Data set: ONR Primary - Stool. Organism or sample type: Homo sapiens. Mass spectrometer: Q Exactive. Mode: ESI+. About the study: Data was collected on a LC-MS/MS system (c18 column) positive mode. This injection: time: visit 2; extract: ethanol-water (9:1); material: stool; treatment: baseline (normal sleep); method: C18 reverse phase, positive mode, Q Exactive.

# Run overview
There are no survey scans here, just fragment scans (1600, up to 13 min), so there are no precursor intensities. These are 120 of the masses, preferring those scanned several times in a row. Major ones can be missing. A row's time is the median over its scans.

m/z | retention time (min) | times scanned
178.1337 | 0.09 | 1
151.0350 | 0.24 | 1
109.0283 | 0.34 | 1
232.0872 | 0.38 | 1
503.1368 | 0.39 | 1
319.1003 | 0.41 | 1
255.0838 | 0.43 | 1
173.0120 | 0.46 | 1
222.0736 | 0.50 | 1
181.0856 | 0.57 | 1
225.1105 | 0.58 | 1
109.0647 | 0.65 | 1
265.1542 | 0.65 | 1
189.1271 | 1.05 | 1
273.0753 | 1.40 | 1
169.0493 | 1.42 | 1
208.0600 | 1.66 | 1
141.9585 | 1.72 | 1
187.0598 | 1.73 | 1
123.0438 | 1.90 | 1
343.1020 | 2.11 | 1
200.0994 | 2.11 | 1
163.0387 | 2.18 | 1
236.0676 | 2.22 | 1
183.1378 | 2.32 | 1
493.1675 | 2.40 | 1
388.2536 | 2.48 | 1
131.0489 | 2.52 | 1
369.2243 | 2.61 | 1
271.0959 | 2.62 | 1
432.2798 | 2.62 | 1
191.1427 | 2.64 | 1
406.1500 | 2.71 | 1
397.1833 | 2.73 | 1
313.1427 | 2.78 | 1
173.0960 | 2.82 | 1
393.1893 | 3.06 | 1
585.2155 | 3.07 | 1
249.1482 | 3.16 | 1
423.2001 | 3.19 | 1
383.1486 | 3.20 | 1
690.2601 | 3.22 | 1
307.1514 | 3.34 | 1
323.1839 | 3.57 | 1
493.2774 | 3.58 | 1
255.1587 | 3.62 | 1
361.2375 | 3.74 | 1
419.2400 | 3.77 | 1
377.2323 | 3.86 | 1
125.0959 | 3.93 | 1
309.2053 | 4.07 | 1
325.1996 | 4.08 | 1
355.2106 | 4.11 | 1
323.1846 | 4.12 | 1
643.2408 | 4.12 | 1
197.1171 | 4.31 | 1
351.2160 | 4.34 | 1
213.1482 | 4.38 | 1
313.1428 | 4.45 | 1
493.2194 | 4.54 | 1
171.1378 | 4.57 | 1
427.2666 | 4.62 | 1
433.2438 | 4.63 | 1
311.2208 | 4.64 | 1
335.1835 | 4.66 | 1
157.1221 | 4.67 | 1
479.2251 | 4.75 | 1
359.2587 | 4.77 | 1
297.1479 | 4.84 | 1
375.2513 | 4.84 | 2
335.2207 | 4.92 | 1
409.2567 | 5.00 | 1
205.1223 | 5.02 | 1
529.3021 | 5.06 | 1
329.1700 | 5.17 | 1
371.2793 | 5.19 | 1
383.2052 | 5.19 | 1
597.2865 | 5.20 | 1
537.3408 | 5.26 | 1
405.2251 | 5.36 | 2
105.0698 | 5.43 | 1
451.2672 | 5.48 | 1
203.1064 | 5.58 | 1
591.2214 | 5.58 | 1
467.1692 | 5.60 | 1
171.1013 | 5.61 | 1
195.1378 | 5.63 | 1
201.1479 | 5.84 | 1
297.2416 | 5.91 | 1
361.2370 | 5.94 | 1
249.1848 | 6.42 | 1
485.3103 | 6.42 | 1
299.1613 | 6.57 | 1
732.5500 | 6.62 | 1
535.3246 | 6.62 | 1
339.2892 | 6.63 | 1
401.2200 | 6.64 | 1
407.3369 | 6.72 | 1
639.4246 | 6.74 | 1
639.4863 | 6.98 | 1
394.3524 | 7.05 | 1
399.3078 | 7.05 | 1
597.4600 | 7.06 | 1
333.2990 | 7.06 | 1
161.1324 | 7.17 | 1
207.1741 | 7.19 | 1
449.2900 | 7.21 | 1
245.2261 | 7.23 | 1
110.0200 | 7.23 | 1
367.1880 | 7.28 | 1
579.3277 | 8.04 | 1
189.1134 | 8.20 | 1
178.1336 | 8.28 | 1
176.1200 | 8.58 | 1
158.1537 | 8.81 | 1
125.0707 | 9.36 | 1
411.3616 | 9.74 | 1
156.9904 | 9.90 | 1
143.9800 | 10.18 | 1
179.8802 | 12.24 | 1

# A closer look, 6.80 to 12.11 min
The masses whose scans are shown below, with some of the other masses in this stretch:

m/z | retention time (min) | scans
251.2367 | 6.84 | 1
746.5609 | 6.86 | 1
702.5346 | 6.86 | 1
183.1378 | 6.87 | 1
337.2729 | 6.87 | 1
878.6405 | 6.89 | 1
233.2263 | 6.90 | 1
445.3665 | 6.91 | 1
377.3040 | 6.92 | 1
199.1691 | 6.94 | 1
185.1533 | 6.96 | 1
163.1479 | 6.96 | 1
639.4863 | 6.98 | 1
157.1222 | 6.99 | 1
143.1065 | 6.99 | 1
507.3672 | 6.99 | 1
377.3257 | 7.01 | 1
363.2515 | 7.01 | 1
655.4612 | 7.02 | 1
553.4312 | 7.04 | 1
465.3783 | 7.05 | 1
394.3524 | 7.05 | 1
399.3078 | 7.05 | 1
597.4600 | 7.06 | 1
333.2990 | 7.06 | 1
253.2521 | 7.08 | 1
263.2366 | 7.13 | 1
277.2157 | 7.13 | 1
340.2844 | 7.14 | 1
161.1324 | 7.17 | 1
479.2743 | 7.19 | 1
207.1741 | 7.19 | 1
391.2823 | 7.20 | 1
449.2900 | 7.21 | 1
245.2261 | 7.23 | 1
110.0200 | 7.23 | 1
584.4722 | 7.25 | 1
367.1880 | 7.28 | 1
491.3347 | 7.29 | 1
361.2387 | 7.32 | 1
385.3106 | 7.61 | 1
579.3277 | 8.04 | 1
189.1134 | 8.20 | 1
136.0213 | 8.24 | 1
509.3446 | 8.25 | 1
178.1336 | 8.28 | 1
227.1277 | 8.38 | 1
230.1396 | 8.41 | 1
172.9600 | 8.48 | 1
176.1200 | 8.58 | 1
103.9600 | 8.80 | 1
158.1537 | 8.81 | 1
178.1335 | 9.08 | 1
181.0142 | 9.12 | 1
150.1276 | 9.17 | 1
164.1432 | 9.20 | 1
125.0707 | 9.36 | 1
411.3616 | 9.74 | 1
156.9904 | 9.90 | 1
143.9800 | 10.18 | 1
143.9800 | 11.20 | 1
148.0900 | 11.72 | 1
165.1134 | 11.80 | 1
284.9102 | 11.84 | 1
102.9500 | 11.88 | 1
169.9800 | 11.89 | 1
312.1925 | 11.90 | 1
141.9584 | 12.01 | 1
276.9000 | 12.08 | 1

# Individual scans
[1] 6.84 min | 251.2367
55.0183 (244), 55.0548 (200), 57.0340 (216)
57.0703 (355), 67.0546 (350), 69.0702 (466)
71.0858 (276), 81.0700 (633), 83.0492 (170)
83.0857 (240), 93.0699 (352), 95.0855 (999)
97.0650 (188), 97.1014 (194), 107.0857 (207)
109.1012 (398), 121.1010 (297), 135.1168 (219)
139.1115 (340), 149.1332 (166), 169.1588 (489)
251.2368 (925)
Ion C17H31O+, likely [M+H]+ of C17H30O; structure open. Likely class: Organooxygen compounds.
Fragment ions:
55.0183: C3H3O+
55.0548: C4H7+
57.0340: C3H5O+
57.0703: C4H9+
67.0546: C5H7+
69.0702: C5H9+
71.0858: C5H11+
81.0700: C6H9+
83.0492: C5H7O+
83.0857: C6H11+
93.0699: C7H9+
95.0855: C7H11+
97.0650: C6H9O+
97.1014: C7H13+
107.0857: C8H11+
109.1012: C8H13+
121.1010: C9H13+
135.1168: C10H15+
139.1115: C9H15O+
149.1332: C11H17+
169.1588: C11H21O+
251.2368: C17H31O+ precursor
Chance of each structure for C17H30O [M+H]+:
CCCCCCCCC(=O)C=CC1CCCCC1 (in silico) 0.11
something else 0.89

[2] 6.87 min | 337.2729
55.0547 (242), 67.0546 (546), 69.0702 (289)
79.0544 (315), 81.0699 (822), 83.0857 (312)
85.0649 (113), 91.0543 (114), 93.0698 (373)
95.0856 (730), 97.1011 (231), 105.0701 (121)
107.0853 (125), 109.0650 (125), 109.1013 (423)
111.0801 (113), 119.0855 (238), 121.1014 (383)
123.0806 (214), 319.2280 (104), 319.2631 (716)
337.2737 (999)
Composition C21H37O3+; not identified further.
Fragment ions:
55.0547: C4H7+
67.0546: C5H7+
69.0702: C5H9+
79.0544: C6H7+
81.0699: C6H9+
83.0857: C6H11+
85.0649: C5H9O+
91.0543: C7H7+
93.0698: C7H9+
95.0856: C7H11+
97.1011: C7H13+
105.0701: C8H9+
107.0853: C8H11+
109.0650: C7H9O+
109.1013: C8H13+
111.0801: C7H11O+
119.0855: C9H11+
121.1014: C9H13+
123.0806: C8H11O+
319.2631: C21H35O2+
337.2737: C21H37O3+ precursor

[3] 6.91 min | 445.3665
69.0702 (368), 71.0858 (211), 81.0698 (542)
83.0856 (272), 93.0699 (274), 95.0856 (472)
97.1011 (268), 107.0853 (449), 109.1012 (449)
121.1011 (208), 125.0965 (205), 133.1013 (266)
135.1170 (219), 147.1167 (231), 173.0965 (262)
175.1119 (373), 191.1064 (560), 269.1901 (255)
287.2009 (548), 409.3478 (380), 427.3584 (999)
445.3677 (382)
Ion C29H49O3+, likely [M+H]+ of C29H48O3; structure open. Likely class: Steroids and steroid derivatives.
Fragment ions:
69.0702: C5H9+
71.0858: C5H11+
81.0698: C6H9+
83.0856: C6H11+
93.0699: C7H9+
95.0856: C7H11+
97.1011: C7H13+
107.0853: C8H11+
109.1012: C8H13+
121.1011: C9H13+
125.0965: C8H13O+
133.1013: C10H13+
135.1170: C10H15+
147.1167: C11H15+
173.0965: C12H13O+
175.1119: C12H15O+
191.1064: C12H15O2+
287.2009: C19H27O2+
445.3677: C29H49O3+ precursor

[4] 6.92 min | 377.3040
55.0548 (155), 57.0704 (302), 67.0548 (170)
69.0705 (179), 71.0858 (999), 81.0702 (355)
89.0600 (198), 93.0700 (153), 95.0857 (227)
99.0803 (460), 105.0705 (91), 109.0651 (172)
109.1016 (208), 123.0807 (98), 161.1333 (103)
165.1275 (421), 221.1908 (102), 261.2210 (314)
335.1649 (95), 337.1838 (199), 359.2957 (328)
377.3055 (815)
Composition C24H41O3+; not identified further.
Fragment ions:
55.0548: C4H7+
57.0704: C4H9+
67.0548: C5H7+
69.0705: C5H9+
71.0858: C5H11+
81.0702: C6H9+
93.0700: C7H9+
95.0857: C7H11+
99.0803: C6H11O+
105.0705: C8H9+
109.0651: C7H9O+
109.1016: C8H13+
123.0807: C8H11O+
161.1333: C12H17+
165.1275: C11H17O+
221.1908: C15H25O+
261.2210: C18H29O+
377.3055: C24H41O3+ precursor

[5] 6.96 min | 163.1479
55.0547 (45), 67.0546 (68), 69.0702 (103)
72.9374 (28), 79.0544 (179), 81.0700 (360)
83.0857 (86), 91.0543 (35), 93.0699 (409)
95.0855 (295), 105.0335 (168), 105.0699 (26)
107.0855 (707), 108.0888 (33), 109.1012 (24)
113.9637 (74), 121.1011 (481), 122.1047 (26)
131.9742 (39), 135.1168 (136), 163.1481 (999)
Composition C12H19+; not identified further. Possibly formed in the source.
Fragment ions:
55.0547: C4H7+
67.0546: C5H7+
69.0702: C5H9+
79.0544: C6H7+
81.0700: C6H9+
83.0857: C6H11+
91.0543: C7H7+
93.0699: C7H9+
95.0855: C7H11+
107.0855: C8H11+
121.1011: C9H13+
135.1168: C10H15+
163.1481: C12H19+ precursor

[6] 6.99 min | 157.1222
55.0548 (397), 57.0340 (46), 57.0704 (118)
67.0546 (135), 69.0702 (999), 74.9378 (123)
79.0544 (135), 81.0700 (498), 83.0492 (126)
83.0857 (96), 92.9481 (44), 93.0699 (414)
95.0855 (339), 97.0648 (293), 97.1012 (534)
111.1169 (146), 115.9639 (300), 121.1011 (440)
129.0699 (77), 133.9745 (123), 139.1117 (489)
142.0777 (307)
Ion C9H17O2+, likely [M+H]+ of C9H16O2; structure open. Likely class: Lactones.
Fragment ions:
55.0548: C4H7+
57.0340: C3H5O+
57.0704: C4H9+
67.0546: C5H7+
69.0702: C5H9+
79.0544: C6H7+
81.0700: C6H9+
83.0492: C5H7O+
83.0857: C6H11+
93.0699: C7H9+
95.0855: C7H11+
97.0648: C6H9O+
97.1012: C7H13+
111.1169: C8H15+
121.1011: C9H13+
139.1117: C9H15O+
Chance of each structure for C9H16O2 [M+H]+:
Delta-nonalactone, CCCCC1CCCC(=O)O1 0.24
-Nonanolactone, CCCCCC1CCC(=O)O1 0.14
3-Methyl-4-octanolide, CCCCC1OC(=O)CC1C 0.05
4-Hydroxynonenal, CCCCCC(O)C=CC=O 0.03
something else 0.54

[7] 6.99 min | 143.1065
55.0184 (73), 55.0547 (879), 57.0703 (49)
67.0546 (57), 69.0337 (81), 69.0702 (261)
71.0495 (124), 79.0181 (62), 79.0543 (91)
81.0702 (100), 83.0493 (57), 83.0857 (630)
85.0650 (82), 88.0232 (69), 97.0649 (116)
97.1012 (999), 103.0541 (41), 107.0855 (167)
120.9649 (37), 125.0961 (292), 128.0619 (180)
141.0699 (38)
Ion C8H15O2+, likely [M+H]+ of C8H14O2; structure open.
Fragment ions:
55.0184: C3H3O+
55.0547: C4H7+
57.0703: C4H9+
67.0546: C5H7+
69.0337: C4H5O+
69.0702: C5H9+
71.0495: C4H7O+
79.0543: C6H7+
81.0702: C6H9+
83.0493: C5H7O+
83.0857: C6H11+
85.0650: C5H9O+
97.0649: C6H9O+
97.1012: C7H13+
107.0855: C8H11+
125.0961: C8H13O+

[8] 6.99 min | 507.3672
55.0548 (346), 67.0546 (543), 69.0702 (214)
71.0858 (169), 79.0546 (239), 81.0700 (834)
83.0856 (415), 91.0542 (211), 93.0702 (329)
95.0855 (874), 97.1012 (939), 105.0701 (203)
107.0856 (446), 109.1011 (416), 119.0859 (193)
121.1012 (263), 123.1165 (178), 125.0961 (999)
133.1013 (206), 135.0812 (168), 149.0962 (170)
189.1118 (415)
Composition C30H51O6+; not identified further.
Fragment ions:
55.0548: C4H7+
67.0546: C5H7+
69.0702: C5H9+
71.0858: C5H11+
79.0546: C6H7+
81.0700: C6H9+
83.0856: C6H11+
91.0542: C7H7+
93.0702: C7H9+
95.0855: C7H11+
97.1012: C7H13+
105.0701: C8H9+
107.0856: C8H11+
109.1011: C8H13+
119.0859: C9H11+
121.1012: C9H13+
123.1165: C9H15+
125.0961: C8H13O+
133.1013: C10H13+
135.0812: C9H11O+
149.0962: C10H13O+
189.1118: C9H17O4+

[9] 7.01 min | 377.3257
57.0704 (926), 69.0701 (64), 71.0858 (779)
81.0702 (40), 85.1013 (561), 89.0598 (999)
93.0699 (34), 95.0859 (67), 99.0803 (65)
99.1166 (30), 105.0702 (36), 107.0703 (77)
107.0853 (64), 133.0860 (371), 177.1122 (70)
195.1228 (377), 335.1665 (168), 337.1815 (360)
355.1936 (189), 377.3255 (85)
Tentatively 2-[2-[2-(2-tridecoxyethoxy)ethoxy]ethoxy]ethanol, CCCCCCCCCCCCCOCCOCCOCCOCCO or a related isomer (C21H44O5, [M+H]+). Likely class: Organooxygen compounds.
Fragment ions:
57.0704: C4H9+
69.0701: C5H9+
71.0858: C5H11+
81.0702: C6H9+
85.1013: C6H13+
95.0859: C7H11+
99.0803: C6H11O+
107.0703: C4H11O3+
107.0853: C8H11+
195.1228: C8H19O5+
377.3255: C21H45O5+ precursor

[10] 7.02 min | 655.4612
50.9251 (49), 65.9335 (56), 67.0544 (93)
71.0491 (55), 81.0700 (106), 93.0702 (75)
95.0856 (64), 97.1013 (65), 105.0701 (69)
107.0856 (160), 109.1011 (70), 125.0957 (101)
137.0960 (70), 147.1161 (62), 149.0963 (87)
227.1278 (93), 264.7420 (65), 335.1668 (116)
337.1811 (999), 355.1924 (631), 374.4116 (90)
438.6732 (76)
Fragments with one fitting formula: 149.0963 C10H13O+, 137.0960 C9H13O+, 125.0957 C8H13O+, 109.1011 C8H13+, 107.0856 C8H11+, 105.0701 C8H9+, 97.1013 C7H13+, 95.0856 C7H11+, 93.0702 C7H9+, 81.0700 C6H9+, 71.0491 C4H7O+, 67.0544 C5H7+.

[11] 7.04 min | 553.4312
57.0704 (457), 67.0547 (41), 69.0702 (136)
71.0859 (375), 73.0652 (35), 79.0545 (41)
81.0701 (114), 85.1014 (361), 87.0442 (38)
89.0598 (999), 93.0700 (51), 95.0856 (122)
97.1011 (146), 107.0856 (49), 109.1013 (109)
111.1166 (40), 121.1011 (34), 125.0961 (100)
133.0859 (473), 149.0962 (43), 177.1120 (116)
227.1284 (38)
Ion C29H61O9+, likely [M+H]+ of C29H60O9; structure open. Likely class: Organooxygen compounds.
Fragment ions:
57.0704: C4H9+
67.0547: C5H7+
69.0702: C5H9+
71.0859: C5H11+
79.0545: C6H7+
81.0701: C6H9+
85.1014: C6H13+
89.0598: C4H9O2+
93.0700: C7H9+
95.0856: C7H11+
97.1011: C7H13+
107.0856: C8H11+
109.1013: C8H13+
111.1166: C8H15+
125.0961: C8H13O+
133.0859: C6H13O3+
149.0962: C10H13O+
177.1120: C8H17O4+
Chance of each structure for C29H60O9 [M+H]+:
CCCCCCCCCCCCCOCCOCCOCCOCCOCCOCCOCCOCCO 0.27
CCCCCCC(C)CCCCCOCCOCCOCCOCCOCCOCCOCCOCCO (in silico) 0.03
something else 0.70

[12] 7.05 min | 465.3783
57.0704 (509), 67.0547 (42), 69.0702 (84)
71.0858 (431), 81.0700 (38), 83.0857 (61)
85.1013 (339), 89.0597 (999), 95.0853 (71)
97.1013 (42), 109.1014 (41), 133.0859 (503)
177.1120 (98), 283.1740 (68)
Ion C25H53O7+, likely [M+H]+ of C25H52O7; structure open. Likely class: Organooxygen compounds.
Fragment ions:
57.0704: C4H9+
67.0547: C5H7+
69.0702: C5H9+
71.0858: C5H11+
83.0857: C6H11+
85.1013: C6H13+
95.0853: C7H11+
97.1013: C7H13+
109.1014: C8H13+

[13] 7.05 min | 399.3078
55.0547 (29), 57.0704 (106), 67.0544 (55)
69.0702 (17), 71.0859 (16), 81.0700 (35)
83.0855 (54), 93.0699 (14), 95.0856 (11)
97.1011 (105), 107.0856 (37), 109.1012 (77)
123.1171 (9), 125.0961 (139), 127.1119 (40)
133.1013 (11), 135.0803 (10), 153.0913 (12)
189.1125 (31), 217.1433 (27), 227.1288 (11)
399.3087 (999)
Appears at about the same time as scan 9, and together they fit one molecule, C21H44O5, as [M+H]+ there and [M+Na]+ here. That would make the ion C21H44NaO5+.
Fragment ions:
55.0547: C4H7+
57.0704: C4H9+
67.0544: C5H7+
69.0702: C5H9+
71.0859: C5H11+
81.0700: C6H9+
83.0855: C6H11+
93.0699: C7H9+
95.0856: C7H11+
97.1011: C7H13+
107.0856: C8H11+
109.1012: C8H13+
123.1171: C9H15+
125.0961: C8H13O+
127.1119: C8H15O+
133.1013: C10H13+
135.0803: C9H11O+
153.0913: C9H13O2+
189.1125: C9H17O4+
217.1433: C11H21O4+
399.3087: C21H44NaO5+ precursor

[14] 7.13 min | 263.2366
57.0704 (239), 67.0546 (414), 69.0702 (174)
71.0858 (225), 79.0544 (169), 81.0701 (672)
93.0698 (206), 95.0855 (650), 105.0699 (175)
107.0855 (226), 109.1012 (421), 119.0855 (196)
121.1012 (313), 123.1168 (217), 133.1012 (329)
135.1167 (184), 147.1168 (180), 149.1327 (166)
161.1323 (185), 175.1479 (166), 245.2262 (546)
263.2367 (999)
Composition C18H31O+; not identified further. Likely class: Fatty Acyls.
Fragment ions:
57.0704: C4H9+
67.0546: C5H7+
69.0702: C5H9+
71.0858: C5H11+
79.0544: C6H7+
81.0701: C6H9+
93.0698: C7H9+
95.0855: C7H11+
105.0699: C8H9+
107.0855: C8H11+
109.1012: C8H13+
119.0855: C9H11+
121.1012: C9H13+
123.1168: C9H15+
133.1012: C10H13+
135.1167: C10H15+
147.1168: C11H15+
149.1327: C11H17+
161.1323: C12H17+
175.1479: C13H19+
245.2262: C18H29+
263.2367: C18H31O+ precursor

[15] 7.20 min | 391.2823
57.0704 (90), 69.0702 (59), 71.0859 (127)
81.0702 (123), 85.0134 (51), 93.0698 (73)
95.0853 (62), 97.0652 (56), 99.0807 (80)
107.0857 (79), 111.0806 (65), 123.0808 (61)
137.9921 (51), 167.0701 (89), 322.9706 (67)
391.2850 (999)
Best ion formula, uncertain: C24H39O4+. A better scan would help confirm this.
Fragment ions:
57.0704: C4H9+
69.0702: C5H9+
71.0859: C5H11+
81.0702: C6H9+
93.0698: C7H9+
95.0853: C7H11+
97.0652: C6H9O+
99.0807: C6H11O+
107.0857: C8H11+
111.0806: C7H11O+
123.0808: C8H11O+
167.0701: C9H11O3+
391.2850: C24H39O4+ precursor

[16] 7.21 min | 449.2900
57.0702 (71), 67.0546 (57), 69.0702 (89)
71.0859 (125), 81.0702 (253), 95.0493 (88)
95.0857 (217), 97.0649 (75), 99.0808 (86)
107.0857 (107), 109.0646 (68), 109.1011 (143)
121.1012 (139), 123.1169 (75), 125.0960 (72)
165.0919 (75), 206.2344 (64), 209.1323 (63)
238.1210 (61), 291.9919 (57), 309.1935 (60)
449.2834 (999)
Fragments with one fitting formula: 125.0960 C8H13O+, 123.1169 C9H15+, 121.1012 C9H13+, 109.1011 C8H13+, 109.0646 C7H9O+, 107.0857 C8H11+, 99.0808 C6H11O+, 97.0649 C6H9O+, 95.0857 C7H11+, 95.0493 C6H7O+, 81.0702 C6H9+, 71.0859 C5H11+, 69.0702 C5H9+, 67.0546 C5H7+, 57.0702 C4H9+. Formula candidates: C26H41O6+ 0.21; C27H37N4O2+ 0.20.

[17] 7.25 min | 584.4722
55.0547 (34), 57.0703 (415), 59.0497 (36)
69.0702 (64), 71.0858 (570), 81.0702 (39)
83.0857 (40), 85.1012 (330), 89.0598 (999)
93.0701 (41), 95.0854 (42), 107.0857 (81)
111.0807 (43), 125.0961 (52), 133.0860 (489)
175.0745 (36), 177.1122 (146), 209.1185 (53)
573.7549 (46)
Tentatively CCCCCCCCCCCCCCOCCOCCOCCOCCOCCOCCOCCOCCO or a related isomer (C30H62O9, [M+NH4]+). Likely class: Organooxygen compounds.
Fragment ions:
57.0703: C4H9+
69.0702: C5H9+
71.0858: C5H11+
83.0857: C6H11+
85.1012: C6H13+
89.0598: C4H9O2+
93.0701: C7H9+
95.0854: C7H11+
107.0857: C8H11+
111.0807: C7H11O+
125.0961: C8H13O+
133.0860: C6H13O3+
177.1122: C8H17O4+

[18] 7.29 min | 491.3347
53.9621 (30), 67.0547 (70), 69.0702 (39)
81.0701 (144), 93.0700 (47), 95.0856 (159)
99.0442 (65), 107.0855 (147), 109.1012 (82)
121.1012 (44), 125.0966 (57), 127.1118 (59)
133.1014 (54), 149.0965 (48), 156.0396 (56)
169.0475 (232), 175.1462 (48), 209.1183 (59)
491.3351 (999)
Fragments with one fitting formula: 149.0965 C10H13O+, 133.1014 C10H13+, 127.1118 C8H15O+, 121.1012 C9H13+, 109.1012 C8H13+, 107.0855 C8H11+, 99.0442 C5H7O2+, 95.0856 C7H11+, 93.0700 C7H9+, 81.0701 C6H9+, 69.0702 C5H9+, 67.0547 C5H7+.

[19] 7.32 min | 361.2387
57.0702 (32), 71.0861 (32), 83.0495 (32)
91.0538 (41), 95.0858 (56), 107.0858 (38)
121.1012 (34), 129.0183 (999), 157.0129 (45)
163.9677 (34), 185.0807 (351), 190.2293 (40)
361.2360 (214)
Fragments with one fitting formula: 129.0183 C5H5O4+, 95.0858 C7H11+.

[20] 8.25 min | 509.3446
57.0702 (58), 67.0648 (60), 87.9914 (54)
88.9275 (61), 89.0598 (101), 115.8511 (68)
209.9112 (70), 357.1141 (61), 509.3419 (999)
Composition C27H50NaO7+; not identified further. A better scan would help confirm this.

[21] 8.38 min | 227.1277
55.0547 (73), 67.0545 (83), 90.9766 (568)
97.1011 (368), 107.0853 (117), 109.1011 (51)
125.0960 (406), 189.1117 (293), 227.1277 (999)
Composition C12H19O4+; not identified further.
Fragment ions:
55.0547: C4H7+
67.0545: C5H7+
97.1011: C7H13+
107.0853: C8H11+
109.1011: C8H13+
125.0960: C8H13O+
189.1117: C9H17O4+
227.1277: C12H19O4+ precursor

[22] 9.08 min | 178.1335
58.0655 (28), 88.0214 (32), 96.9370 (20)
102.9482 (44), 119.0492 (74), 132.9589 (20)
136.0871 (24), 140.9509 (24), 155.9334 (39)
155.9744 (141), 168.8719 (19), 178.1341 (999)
Neutral losses: C3H6 to 136.0871. Fragments with one fitting formula: 136.0871 C7H10N3+, 58.0655 C3H8N+.

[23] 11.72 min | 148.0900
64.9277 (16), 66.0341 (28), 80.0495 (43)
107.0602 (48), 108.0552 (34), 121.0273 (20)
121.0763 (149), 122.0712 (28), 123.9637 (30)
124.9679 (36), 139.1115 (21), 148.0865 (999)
Unknown.

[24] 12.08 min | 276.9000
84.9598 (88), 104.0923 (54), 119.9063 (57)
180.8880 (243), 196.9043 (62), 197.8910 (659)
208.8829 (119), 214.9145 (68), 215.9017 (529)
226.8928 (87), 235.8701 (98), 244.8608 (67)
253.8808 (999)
Reads as inorganic or metal-containing ion.

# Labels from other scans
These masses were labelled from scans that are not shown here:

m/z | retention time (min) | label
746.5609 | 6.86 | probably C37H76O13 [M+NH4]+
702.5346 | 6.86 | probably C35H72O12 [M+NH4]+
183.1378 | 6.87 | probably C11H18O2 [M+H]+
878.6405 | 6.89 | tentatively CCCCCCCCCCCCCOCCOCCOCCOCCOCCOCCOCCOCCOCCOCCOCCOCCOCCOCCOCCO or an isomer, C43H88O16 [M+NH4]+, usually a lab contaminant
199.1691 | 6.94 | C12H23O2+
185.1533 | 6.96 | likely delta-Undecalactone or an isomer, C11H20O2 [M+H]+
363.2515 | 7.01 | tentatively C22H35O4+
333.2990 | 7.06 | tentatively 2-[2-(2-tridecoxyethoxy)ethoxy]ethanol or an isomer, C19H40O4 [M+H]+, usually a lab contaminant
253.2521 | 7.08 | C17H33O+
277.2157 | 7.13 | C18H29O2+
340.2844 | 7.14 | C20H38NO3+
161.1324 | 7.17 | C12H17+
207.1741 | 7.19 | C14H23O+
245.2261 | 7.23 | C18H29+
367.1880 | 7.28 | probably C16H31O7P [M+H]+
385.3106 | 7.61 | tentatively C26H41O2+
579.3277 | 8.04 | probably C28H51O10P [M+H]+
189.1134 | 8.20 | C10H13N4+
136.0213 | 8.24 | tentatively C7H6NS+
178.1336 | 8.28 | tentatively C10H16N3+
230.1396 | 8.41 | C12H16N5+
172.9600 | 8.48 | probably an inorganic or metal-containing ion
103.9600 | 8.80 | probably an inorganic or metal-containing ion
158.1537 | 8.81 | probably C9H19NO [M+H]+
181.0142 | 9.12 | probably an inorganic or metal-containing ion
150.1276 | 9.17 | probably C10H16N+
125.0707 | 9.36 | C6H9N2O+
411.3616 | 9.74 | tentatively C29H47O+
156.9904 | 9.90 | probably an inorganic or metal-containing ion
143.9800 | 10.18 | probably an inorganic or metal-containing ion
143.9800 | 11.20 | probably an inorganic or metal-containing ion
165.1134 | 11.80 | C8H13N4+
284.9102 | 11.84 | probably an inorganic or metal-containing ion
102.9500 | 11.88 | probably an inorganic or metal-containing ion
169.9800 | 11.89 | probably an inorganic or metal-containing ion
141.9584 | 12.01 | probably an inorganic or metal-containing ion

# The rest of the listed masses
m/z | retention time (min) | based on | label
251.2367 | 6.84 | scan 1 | probably C17H30O [M+H]+
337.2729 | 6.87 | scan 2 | C21H37O3+
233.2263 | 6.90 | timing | probably [M+H-H2O]+ of the molecule that gives 251.2367 (C17H30O)
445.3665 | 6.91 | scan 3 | probably C29H48O3 [M+H]+
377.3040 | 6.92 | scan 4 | C24H41O3+
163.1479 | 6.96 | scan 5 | C12H19+
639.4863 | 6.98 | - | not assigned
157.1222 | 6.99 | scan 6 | probably C9H16O2 [M+H]+
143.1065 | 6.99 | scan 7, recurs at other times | probably C8H14O2 [M+H]+ (perhaps background, or a peak's tail)
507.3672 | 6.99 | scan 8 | C30H51O6+
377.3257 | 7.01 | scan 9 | tentatively 2-[2-[2-(2-tridecoxyethoxy)ethoxy]ethoxy]ethanol or an isomer, C21H44O5 [M+H]+, usually a lab contaminant
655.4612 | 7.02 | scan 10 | not assigned
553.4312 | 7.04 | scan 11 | probably C29H60O9 [M+H]+
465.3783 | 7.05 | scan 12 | probably C25H52O7 [M+H]+
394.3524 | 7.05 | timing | probably [M+NH4]+ of the molecule that gives 377.3257 (C21H44O5), usually a lab contaminant
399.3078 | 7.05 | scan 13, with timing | probably [M+Na]+ of the molecule that gives 377.3257 (C21H44O5), usually a lab contaminant
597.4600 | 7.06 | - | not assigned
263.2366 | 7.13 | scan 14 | C18H31O+
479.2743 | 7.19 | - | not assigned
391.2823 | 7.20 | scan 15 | tentatively C24H39O4+
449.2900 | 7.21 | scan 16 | not assigned
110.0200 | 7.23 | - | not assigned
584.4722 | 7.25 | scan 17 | tentatively CCCCCCCCCCCCCCOCCOCCOCCOCCOCCOCCOCCOCCO or an isomer, C30H62O9 [M+NH4]+, usually a lab contaminant
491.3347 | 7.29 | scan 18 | not assigned
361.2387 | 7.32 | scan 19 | not assigned
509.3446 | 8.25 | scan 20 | probably C27H50NaO7+
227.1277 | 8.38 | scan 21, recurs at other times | C12H19O4+ (perhaps background, or a peak's tail)
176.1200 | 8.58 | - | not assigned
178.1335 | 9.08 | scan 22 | not assigned
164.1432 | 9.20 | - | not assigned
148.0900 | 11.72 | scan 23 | not assigned
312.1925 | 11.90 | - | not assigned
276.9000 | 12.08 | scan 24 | probably an inorganic or metal-containing ion

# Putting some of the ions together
- At 6.84 min, 2 masses probably come from one molecule, C17H30O: 251.2367 [M+H]+ and 233.2263 [M+H-H2O]+.
- At 7.01 min, 3 masses probably come from one molecule, tentatively 2-[2-[2-(2-tridecoxyethoxy)ethoxy]ethoxy]ethanol or an isomer (C21H44O5), usually a lab contaminant: 377.3257 [M+H]+, 399.3078 [M+Na]+ and 394.3524 [M+NH4]+.